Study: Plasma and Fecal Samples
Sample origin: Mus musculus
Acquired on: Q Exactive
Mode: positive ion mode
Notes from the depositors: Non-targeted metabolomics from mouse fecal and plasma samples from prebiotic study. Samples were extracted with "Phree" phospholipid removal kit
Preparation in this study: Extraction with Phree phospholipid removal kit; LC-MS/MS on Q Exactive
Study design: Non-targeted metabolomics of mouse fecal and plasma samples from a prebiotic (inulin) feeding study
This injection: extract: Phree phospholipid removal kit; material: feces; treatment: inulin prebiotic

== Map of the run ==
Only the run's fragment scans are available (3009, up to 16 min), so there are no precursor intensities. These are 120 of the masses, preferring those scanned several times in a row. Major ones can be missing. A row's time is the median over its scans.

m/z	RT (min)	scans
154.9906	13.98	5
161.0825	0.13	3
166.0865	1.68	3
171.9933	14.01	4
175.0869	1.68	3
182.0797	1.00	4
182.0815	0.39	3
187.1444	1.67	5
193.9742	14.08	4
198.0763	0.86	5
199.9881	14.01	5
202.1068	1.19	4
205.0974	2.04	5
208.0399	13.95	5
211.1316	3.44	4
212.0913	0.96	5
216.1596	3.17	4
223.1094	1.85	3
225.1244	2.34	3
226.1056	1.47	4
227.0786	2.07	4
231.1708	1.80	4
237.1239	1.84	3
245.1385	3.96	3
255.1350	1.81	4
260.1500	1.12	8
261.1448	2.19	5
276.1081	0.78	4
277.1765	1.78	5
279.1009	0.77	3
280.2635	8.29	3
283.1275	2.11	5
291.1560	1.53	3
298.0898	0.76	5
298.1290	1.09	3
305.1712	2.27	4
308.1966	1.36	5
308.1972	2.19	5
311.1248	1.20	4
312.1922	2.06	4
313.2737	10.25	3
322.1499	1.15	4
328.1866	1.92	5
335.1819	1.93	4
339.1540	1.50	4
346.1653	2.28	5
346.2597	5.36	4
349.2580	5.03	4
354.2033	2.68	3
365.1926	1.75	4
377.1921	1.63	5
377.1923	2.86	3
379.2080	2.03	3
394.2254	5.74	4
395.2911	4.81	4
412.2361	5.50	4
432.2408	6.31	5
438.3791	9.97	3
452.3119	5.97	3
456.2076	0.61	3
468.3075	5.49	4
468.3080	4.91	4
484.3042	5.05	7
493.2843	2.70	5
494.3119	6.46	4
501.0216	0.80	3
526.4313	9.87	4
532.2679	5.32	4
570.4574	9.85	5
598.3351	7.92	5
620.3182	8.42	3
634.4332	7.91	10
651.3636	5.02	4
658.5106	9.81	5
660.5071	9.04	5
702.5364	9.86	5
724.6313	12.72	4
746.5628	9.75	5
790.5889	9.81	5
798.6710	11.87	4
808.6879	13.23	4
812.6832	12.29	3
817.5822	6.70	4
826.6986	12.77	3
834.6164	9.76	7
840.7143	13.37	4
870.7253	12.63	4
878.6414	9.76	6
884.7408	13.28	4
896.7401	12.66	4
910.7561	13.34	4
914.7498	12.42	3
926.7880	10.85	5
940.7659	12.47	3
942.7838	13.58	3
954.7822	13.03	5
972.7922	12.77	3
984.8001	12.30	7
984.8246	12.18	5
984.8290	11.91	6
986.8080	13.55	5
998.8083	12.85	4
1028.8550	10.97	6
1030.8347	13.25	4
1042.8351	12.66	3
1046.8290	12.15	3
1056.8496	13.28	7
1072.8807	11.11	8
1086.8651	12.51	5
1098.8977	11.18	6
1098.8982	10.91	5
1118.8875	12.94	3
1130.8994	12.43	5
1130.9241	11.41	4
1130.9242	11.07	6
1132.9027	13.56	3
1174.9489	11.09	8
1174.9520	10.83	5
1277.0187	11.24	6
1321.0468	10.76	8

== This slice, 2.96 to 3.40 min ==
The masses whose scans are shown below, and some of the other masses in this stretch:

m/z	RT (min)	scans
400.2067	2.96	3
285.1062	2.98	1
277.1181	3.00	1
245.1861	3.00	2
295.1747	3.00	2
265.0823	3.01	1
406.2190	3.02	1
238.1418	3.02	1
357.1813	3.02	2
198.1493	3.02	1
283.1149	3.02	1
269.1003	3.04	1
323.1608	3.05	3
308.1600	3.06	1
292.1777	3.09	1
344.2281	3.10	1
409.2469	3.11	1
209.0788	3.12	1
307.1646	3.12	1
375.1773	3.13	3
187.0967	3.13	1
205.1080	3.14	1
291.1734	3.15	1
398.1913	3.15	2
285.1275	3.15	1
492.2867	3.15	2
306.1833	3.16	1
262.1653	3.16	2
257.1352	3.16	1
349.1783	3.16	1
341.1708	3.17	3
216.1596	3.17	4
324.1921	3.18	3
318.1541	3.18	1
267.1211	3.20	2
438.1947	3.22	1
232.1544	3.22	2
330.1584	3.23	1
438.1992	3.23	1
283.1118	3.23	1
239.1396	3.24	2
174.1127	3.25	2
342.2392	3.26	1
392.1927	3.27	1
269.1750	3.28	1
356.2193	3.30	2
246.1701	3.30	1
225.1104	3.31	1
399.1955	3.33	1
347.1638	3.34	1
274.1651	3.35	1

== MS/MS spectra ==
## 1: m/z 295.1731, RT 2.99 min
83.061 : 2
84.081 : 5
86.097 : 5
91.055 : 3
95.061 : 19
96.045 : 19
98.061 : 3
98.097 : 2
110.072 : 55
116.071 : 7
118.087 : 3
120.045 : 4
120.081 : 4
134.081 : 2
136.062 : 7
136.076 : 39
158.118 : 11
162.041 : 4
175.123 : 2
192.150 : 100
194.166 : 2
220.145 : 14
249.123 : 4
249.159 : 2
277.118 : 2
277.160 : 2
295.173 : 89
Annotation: By mass alone: 116.071 C5H10NO2+, 96.045 C5H6NO+, 95.061 C5H7N2+. Ranked ion formulas (unconfirmed): C12H24N4NaO3+ 0.10. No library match.

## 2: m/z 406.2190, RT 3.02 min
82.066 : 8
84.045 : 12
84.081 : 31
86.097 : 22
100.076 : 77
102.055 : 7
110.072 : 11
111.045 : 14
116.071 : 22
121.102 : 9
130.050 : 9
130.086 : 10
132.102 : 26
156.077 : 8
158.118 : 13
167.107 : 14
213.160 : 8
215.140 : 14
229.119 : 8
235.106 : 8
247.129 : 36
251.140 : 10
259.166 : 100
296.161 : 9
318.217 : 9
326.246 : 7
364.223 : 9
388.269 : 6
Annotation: Ion C17H32N3O8+, likely [M+H]+ of C17H31N3O8; structure open. (p = 0.89).
Annotated peaks:
- 82.066 C5H8N+
- 84.045 C4H6NO+
- 84.081 C5H10N+
- 86.097 C5H12N+
- 100.076 C5H10NO+
- 102.055 C4H8NO2+
- 110.072 C5H8N3+
- 111.045 C6H7O2+
- 116.071 C5H10NO2+
- 121.102 C9H13+
- 130.050 C5H8NO3+
- 130.086 C6H12NO2+
- 132.102 C6H14NO2+
- 156.077 C6H10N3O2+
- 158.118 C8H16NO2+
- 167.107 C10H15O2+
- 213.160 C11H21N2O2+
- 215.140 C10H19N2O3+
- 229.119 C10H17N2O4+
- 247.129 C10H19N2O5+
- 259.166 C12H23N2O4+
- 296.161 C14H22N3O4+

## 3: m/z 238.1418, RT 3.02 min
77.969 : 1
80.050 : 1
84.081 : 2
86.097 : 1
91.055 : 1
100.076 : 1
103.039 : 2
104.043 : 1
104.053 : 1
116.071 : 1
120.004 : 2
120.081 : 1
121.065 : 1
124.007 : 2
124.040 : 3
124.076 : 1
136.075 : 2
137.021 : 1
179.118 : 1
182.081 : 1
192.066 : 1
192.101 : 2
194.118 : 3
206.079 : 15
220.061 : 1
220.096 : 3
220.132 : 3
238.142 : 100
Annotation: The ion is C11H21NNaO3+. This ion alone may not settle the call.

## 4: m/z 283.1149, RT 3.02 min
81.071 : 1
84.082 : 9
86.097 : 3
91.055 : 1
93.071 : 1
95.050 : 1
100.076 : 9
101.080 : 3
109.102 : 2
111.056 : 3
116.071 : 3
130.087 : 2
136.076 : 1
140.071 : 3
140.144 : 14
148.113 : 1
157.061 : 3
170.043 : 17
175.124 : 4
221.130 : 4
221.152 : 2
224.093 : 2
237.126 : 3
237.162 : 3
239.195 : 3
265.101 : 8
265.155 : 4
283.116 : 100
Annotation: By mass alone: 140.071 C7H10NO2+, 116.071 C5H10NO2+, 109.102 C8H13+, 95.050 C6H7O+, 93.071 C7H9+, 91.055 C7H7+. No confident formula. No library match.

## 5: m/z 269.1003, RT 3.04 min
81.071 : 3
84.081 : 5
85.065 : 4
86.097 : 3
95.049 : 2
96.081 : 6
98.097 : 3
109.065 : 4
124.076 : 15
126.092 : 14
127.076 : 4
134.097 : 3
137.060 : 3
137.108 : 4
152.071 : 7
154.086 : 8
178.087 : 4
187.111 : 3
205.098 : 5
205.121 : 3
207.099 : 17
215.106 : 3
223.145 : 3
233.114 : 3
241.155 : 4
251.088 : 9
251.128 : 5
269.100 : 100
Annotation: By mass alone: 137.108 C8H13N2+, 134.097 C9H12N+, 127.076 C7H11O2+, 126.092 C7H12NO+, 124.076 C7H10NO+, 109.065 C7H9O+, 98.097 C6H12N+, 96.081 C6H10N+, 95.049 C6H7O+, 86.097 C5H12N+, 85.065 C5H9O+, 84.081 C5H10N+, 81.071 C6H9+. Often a marker: 86.097 (leucine or isoleucine immonium), 84.081 (lysine or pipecolate immonium); isomers are possible. Ranked ion formulas (unconfirmed): C9H13N6O4+ 0.48. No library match.

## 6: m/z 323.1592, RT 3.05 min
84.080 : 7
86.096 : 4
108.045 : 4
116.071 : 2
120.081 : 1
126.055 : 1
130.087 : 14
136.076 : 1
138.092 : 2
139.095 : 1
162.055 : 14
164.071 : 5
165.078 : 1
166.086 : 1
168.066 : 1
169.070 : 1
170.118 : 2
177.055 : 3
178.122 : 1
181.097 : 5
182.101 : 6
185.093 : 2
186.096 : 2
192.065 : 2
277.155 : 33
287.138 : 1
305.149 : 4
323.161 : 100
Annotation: Ion C16H23N2O5+, likely [M+H]+ of C16H22N2O5; structure open. (p = 0.86).
Annotated peaks:
- 84.080 C5H10N+
- 86.096 C5H12N+
- 108.045 C6H6NO+
- 116.071 C5H10NO2+
- 126.055 C6H8NO2+
- 130.087 C6H12NO2+
- 138.092 C8H12NO+
- 162.055 C9H8NO2+
- 164.071 C9H10NO2+
- 168.066 C8H10NO3+
- 170.118 C9H16NO2+
- 177.055 C10H9O3+
- 178.122 C11H16NO+
- 181.097 C9H13N2O2+
- 185.093 C8H13N2O3+
- 192.065 C10H10NO3+
- 277.155 C15H21N2O3+ (CH2O2 lost)
- 323.161 precursor

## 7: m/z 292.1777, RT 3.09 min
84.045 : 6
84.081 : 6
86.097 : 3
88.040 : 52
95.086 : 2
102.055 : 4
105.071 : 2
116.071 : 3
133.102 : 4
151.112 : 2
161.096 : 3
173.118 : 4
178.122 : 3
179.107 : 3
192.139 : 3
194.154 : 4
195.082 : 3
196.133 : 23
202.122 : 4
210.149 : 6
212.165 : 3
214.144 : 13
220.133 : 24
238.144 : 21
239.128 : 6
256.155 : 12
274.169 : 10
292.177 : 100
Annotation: Ion formula probably C13H27N2O3S+. What was isolated is the M+1 isotope of that ion. (p = 0.68)

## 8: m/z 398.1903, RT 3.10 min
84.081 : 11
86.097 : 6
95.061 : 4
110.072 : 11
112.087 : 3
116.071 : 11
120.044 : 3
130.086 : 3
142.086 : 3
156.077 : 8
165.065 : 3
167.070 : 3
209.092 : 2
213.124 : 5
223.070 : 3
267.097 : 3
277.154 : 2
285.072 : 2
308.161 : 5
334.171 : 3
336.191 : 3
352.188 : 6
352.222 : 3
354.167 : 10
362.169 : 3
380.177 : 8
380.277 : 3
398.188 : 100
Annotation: Ion formula probably C16H29N3NaO7+. This scan alone may not settle the call. (p = 0.78).
Annotated peaks:
- 84.081 C5H10N+
- 86.097 C5H12N+
- 95.061 C5H7N2+
- 110.072 C5H8N3+
- 112.087 C5H10N3+
- 116.071 C5H10NO2+
- 120.044 C7H6NO+
- 130.086 C6H12NO2+
- 142.086 C7H12NO2+
- 156.077 C6H10N3O2+
- 167.070 C7H9N3O2+•
- 209.092 C10H13N2O3+
- 223.070 C8H12N2NaO4+
- 277.154 C13H22N2NaO3+
- 308.161 C15H22N3O4+
- 336.191 C15H27N3NaO4+ (CH2O3 lost)
- 398.188 precursor

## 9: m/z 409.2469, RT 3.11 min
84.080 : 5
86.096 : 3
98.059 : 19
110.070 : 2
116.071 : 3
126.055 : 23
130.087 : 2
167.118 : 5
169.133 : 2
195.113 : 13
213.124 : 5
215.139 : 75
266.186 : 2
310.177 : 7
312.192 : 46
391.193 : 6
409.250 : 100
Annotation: By mass alone: 167.118 C9H15N2O+, 126.055 C6H8NO2+. No confident formula. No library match.

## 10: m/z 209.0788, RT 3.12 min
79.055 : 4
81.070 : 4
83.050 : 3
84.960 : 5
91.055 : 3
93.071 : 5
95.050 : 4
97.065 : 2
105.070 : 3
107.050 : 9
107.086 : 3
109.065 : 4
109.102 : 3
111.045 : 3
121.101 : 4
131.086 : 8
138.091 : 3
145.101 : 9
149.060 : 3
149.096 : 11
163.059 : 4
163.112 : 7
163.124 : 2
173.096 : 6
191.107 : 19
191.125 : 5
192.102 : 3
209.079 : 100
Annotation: The ion is C9H14NaO4+. This ion alone may not settle the call.

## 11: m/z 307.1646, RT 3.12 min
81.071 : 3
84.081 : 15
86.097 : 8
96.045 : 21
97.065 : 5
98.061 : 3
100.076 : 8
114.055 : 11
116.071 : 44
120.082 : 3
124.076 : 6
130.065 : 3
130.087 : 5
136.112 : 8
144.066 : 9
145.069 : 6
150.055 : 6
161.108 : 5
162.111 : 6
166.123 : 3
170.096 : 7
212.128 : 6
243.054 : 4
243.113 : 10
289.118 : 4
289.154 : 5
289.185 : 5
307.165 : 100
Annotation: Ion formula probably C16H23N2O4+. This scan alone may not settle the call. (p = 0.83).
Annotated peaks:
- 81.071 C6H9+
- 84.081 C5H10N+
- 86.097 C5H12N+
- 96.045 C5H6NO+
- 97.065 C6H9O+
- 98.061 C5H8NO+
- 100.076 C5H10NO+
- 114.055 C5H8NO2+
- 116.071 C5H10NO2+
- 120.082 C8H10N+
- 124.076 C7H10NO+
- 130.065 C9H8N+
- 130.087 C6H12NO2+
- 136.112 C9H14N+
- 144.066 C6H10NO3+
- 150.055 C8H8NO2+
- 161.108 C10H13N2+
- 166.123 C10H16NO+
- 170.096 C12H12N+
- 212.128 C11H18NO3+ (C5H5NO lost)
- 243.113 C14H15N2O2+
- 307.165 precursor

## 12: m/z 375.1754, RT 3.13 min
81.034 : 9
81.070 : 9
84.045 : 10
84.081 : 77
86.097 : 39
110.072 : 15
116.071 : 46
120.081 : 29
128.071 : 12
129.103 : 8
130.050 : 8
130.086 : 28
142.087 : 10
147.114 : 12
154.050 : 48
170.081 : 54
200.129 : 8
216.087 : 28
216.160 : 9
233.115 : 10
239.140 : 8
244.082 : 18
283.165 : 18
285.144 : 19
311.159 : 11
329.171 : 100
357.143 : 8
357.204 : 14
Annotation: The ion is C16H27N2O8+. (p = 0.97).
Annotated peaks:
- 81.034 C5H5O+
- 81.070 C6H9+
- 84.045 C4H6NO+
- 84.081 C5H10N+
- 86.097 C5H12N+
- 116.071 C5H10NO2+
- 120.081 C8H10N+
- 128.071 C6H10NO2+
- 129.103 C6H13N2O+
- 130.050 C5H8NO3+
- 130.086 C6H12NO2+
- 142.087 C7H12NO2+
- 147.114 C6H15N2O2+
- 154.050 C7H8NO3+
- 170.081 C8H12NO3+
- 200.129 C10H18NO3+
- 216.087 C9H14NO5+
- 216.160 C11H22NO3+
- 239.140 C12H19N2O3+
- 244.082 C10H14NO6+
- 283.165 C14H23N2O4+ (C2H4O4 lost)
- 285.144 C13H21N2O5+ (C3H6O3 lost)
- 311.159 C15H23N2O5+ (CH2O2 + H2O lost)
- 329.171 C15H25N2O6+ (CH2O2 lost)

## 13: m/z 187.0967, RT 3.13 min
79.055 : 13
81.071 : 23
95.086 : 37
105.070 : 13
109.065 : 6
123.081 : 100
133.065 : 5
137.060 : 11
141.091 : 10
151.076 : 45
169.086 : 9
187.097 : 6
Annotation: Ion C9H15O4+, likely [M+H]+ of C9H14O4; structure open. (p = 0.88).
Annotated peaks:
- 79.055 C6H7+
- 81.071 C6H9+
- 95.086 C7H11+ (C2H4O4 lost)
- 105.070 C8H9+
- 109.065 C7H9O+ (C2H6O3 lost)
- 123.081 C8H11O+ (CH2O2 + H2O lost)
- 133.065 C9H9O+ (3 H2O lost)
- 137.060 C8H9O2+
- 141.091 C8H13O2+ (CH2O2 lost)
- 151.076 C9H11O2+ (2 H2O lost)
- 169.086 C9H13O3+ (H2O lost)
- 187.097 precursor

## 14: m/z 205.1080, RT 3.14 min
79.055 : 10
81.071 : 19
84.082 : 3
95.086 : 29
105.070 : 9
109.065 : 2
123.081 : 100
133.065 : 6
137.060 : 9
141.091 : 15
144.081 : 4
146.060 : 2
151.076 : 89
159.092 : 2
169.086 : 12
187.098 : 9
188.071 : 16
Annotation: Ion C9H17O5+, likely [M+H]+ of C9H16O5; structure open. (p = 0.97).
Annotated peaks:
- 79.055 C6H7+
- 81.071 C6H9+
- 95.086 C7H11+
- 105.070 C8H9+
- 123.081 C8H11O+
- 133.065 C9H9O+
- 137.060 C8H9O2+
- 141.091 C8H13O2+ (CH2O2 + H2O lost)
- 151.076 C9H11O2+ (3 H2O lost)
- 169.086 C9H13O3+ (2 H2O lost)
Possible structures for C9H16O5 [M+H]+ (probability):
- 4-hydroxynonanedioic acid, O=C(O)CCCCC(O)CCC(=O)O, p=15%
- 3-hydroxynonanedioic acid, O=C(O)CCCCCC(O)CC(=O)O (in silico), p=8%
- 2-hydroxynonanedioic acid, O=C(O)CCCCCCC(O)C(=O)O, p=7%
- something else, p=70%

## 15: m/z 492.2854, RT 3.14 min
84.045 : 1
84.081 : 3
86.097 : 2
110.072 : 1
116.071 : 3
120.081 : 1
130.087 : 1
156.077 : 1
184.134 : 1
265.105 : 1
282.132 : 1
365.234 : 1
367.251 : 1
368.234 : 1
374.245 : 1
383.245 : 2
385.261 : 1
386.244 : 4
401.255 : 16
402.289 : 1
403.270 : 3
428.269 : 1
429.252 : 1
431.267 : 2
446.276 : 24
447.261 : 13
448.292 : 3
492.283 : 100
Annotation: By mass alone: 116.071 C5H10NO2+, 86.097 C5H12N+, 84.081 C5H10N+. No confident formula. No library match.

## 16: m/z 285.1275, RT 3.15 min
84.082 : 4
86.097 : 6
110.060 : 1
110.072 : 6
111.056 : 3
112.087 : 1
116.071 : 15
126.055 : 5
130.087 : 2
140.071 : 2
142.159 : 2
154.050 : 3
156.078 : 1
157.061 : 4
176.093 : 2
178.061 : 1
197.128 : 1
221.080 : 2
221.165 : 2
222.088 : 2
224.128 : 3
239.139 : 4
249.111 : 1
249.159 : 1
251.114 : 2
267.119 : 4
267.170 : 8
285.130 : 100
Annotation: By mass alone: 157.061 C6H9N2O3+, 142.159 C9H20N+, 130.087 C6H12NO2+, 126.055 C6H8NO2+, 116.071 C5H10NO2+, 111.056 C5H7N2O+, 110.060 C6H8NO+, 86.097 C5H12N+, 84.082 C5H10N+. Often a marker: 86.097 (leucine or isoleucine immonium), 84.082 (lysine or pipecolate immonium); isomers are possible. No confident formula. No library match.

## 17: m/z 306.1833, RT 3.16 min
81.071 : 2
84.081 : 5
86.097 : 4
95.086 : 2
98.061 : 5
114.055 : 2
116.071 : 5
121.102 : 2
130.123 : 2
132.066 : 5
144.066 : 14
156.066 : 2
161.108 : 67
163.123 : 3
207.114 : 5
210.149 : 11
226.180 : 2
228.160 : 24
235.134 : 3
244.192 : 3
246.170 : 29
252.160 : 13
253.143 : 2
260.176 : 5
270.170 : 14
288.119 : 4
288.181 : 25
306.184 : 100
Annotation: By mass alone: 163.123 C10H15N2+, 161.108 C10H13N2+, 144.066 C6H10NO3+, 132.066 C5H10NO3+, 116.071 C5H10NO2+, 98.061 C5H8NO+, 86.097 C5H12N+, 84.081 C5H10N+. No confident formula. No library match.

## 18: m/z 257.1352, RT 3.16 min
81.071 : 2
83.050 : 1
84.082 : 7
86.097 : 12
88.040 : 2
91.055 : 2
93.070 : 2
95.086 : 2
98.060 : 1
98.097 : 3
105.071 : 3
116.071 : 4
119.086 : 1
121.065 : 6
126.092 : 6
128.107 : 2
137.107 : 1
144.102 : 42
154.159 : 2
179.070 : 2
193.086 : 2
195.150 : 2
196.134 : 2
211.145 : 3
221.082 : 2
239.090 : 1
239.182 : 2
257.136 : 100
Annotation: By mass alone: 105.071 C8H9+. No confident formula. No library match.

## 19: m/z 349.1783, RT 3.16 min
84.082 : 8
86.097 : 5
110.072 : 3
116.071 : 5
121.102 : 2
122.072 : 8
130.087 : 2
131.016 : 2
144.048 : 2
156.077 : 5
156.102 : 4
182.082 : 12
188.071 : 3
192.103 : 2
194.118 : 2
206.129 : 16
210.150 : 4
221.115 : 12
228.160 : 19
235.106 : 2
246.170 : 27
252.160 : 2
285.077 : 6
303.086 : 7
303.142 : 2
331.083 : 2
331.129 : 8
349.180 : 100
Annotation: By mass alone: 156.102 C8H14NO2+, 130.087 C6H12NO2+, 121.102 C9H13+, 116.071 C5H10NO2+, 86.097 C5H12N+, 84.082 C5H10N+. Often a marker: 86.097 (leucine or isoleucine immonium), 84.082 (lysine or pipecolate immonium); isomers are possible. No confident formula. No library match.

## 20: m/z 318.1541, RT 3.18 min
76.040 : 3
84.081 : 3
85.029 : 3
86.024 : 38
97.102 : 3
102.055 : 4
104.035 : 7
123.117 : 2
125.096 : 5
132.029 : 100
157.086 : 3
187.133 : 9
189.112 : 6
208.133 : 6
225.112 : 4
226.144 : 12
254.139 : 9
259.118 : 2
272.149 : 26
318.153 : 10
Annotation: Ion C14H24NO7+, likely [M+H]+ of C14H23NO7; structure open. (p = 0.86).
Annotated peaks:
- 86.024 C3H4NO2+
- 102.055 C4H8NO2+
- 104.035 C3H6NO3+
- 125.096 C8H13O+
- 132.029 C4H6NO4+
- 187.133 C10H19O3+
- 189.112 C9H17O4+
- 208.133 C12H18NO2+
- 226.144 C12H20NO3+ (C2H4O4 lost)
- 254.139 C13H20NO4+ (CH2O2 + H2O lost)
- 272.149 C13H22NO5+ (CH2O2 lost)
- 318.153 precursor

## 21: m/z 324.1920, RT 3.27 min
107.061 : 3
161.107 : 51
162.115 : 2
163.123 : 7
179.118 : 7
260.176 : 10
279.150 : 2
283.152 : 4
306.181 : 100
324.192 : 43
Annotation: Ion formula probably C16H26N3O4+. (p = 0.86). Class: Carboxylic acids and derivatives. This scan alone may not settle the call.
Annotated peaks:
- 161.107 C10H13N2+
- 163.123 C10H15N2+
- 179.118 C10H15N2O+
- 260.176 C15H22N3O+ (CH2O2 + H2O lost)
- 306.181 C16H24N3O3+ (H2O lost)
- 324.192 precursor

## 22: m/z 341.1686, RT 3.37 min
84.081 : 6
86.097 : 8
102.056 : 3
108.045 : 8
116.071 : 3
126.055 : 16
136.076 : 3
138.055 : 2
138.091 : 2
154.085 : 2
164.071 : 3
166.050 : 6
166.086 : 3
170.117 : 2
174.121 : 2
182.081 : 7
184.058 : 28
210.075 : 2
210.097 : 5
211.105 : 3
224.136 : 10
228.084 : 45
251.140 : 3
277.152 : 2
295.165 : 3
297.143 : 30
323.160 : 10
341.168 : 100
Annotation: Ion C14H26N2NaO6+, likely [M+Na]+ of C14H26N2O6; structure open. (p = 0.97).
Annotated peaks:
- 84.081 C5H10N+
- 86.097 C5H12N+
- 102.056 C4H8NO2+
- 108.045 C6H6NO+
- 116.071 C5H10NO2+
- 126.055 C6H8NO2+
- 136.076 C8H10NO+
- 138.055 C7H8NO2+
- 138.091 C8H12NO+
- 154.085 C6H13NNaO2+
- 164.071 C9H10NO2+
- 166.050 C8H8NO3+
- 166.086 C9H12NO2+
- 170.117 C9H16NO2+
- 182.081 C9H12NO3+
- 184.058 C6H11NNaO4+
- 210.075 C8H13NNaO4+
- 210.097 C7H16NO6+
- 211.105 C8H16N2NaO3+
- 228.084 C8H15NNaO5+
- 251.140 C13H19N2O3+
- 277.152 C13H22N2NaO3+ (CH2O2 + H2O lost)
- 297.143 C12H22N2NaO5+ (C2H4O lost)
- 341.168 precursor

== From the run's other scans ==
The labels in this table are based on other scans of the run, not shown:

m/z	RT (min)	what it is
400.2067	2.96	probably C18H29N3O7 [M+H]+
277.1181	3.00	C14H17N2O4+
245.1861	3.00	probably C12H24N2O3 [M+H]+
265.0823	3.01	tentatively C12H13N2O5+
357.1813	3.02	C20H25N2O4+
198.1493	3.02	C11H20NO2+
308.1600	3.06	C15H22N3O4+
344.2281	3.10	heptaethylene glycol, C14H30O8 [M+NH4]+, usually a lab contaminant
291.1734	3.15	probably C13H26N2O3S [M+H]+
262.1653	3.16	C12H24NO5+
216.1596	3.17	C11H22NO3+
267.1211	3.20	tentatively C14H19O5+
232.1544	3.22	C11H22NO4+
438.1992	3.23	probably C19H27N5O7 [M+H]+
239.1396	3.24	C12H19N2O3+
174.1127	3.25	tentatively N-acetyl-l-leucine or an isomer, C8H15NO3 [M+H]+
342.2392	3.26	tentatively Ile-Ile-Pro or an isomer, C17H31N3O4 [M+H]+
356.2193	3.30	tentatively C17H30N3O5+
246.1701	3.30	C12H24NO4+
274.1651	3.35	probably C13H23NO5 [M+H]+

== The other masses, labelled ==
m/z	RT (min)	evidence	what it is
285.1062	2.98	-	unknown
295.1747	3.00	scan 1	unknown
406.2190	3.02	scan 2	probably C17H31N3O8 [M+H]+
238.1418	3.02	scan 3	probably C11H21NNaO3+
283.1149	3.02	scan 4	unknown
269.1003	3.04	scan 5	unknown
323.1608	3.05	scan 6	probably C16H22N2O5 [M+H]+
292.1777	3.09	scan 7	perhaps an isotope peak of C13H27N2O3S+
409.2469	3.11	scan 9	unknown
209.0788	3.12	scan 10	probably C9H14NaO4+
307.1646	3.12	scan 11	tentatively C16H23N2O4+
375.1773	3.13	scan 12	C16H27N2O8+
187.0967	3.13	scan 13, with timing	probably [M+H-H2O]+ of the molecule that gives 205.1080 (C9H16O5)
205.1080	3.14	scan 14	probably C9H16O5 [M+H]+
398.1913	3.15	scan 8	tentatively C16H29N3NaO7+
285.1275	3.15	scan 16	unknown
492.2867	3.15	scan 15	unknown
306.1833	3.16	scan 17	unknown
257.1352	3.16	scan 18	unknown
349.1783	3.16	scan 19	unknown
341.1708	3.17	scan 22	probably C14H26N2O6 [M+Na]+
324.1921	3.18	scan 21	tentatively C16H26N3O4+
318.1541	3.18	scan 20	probably C14H23NO7 [M+H]+
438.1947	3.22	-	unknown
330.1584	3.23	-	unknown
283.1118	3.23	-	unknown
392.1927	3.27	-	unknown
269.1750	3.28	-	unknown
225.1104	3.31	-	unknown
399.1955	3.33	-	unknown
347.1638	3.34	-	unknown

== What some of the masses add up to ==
- At 3.14 min, 2 masses probably come from one molecule, C9H16O5: 205.1080 [M+H]+ and 187.0967 [M+H-H2O]+.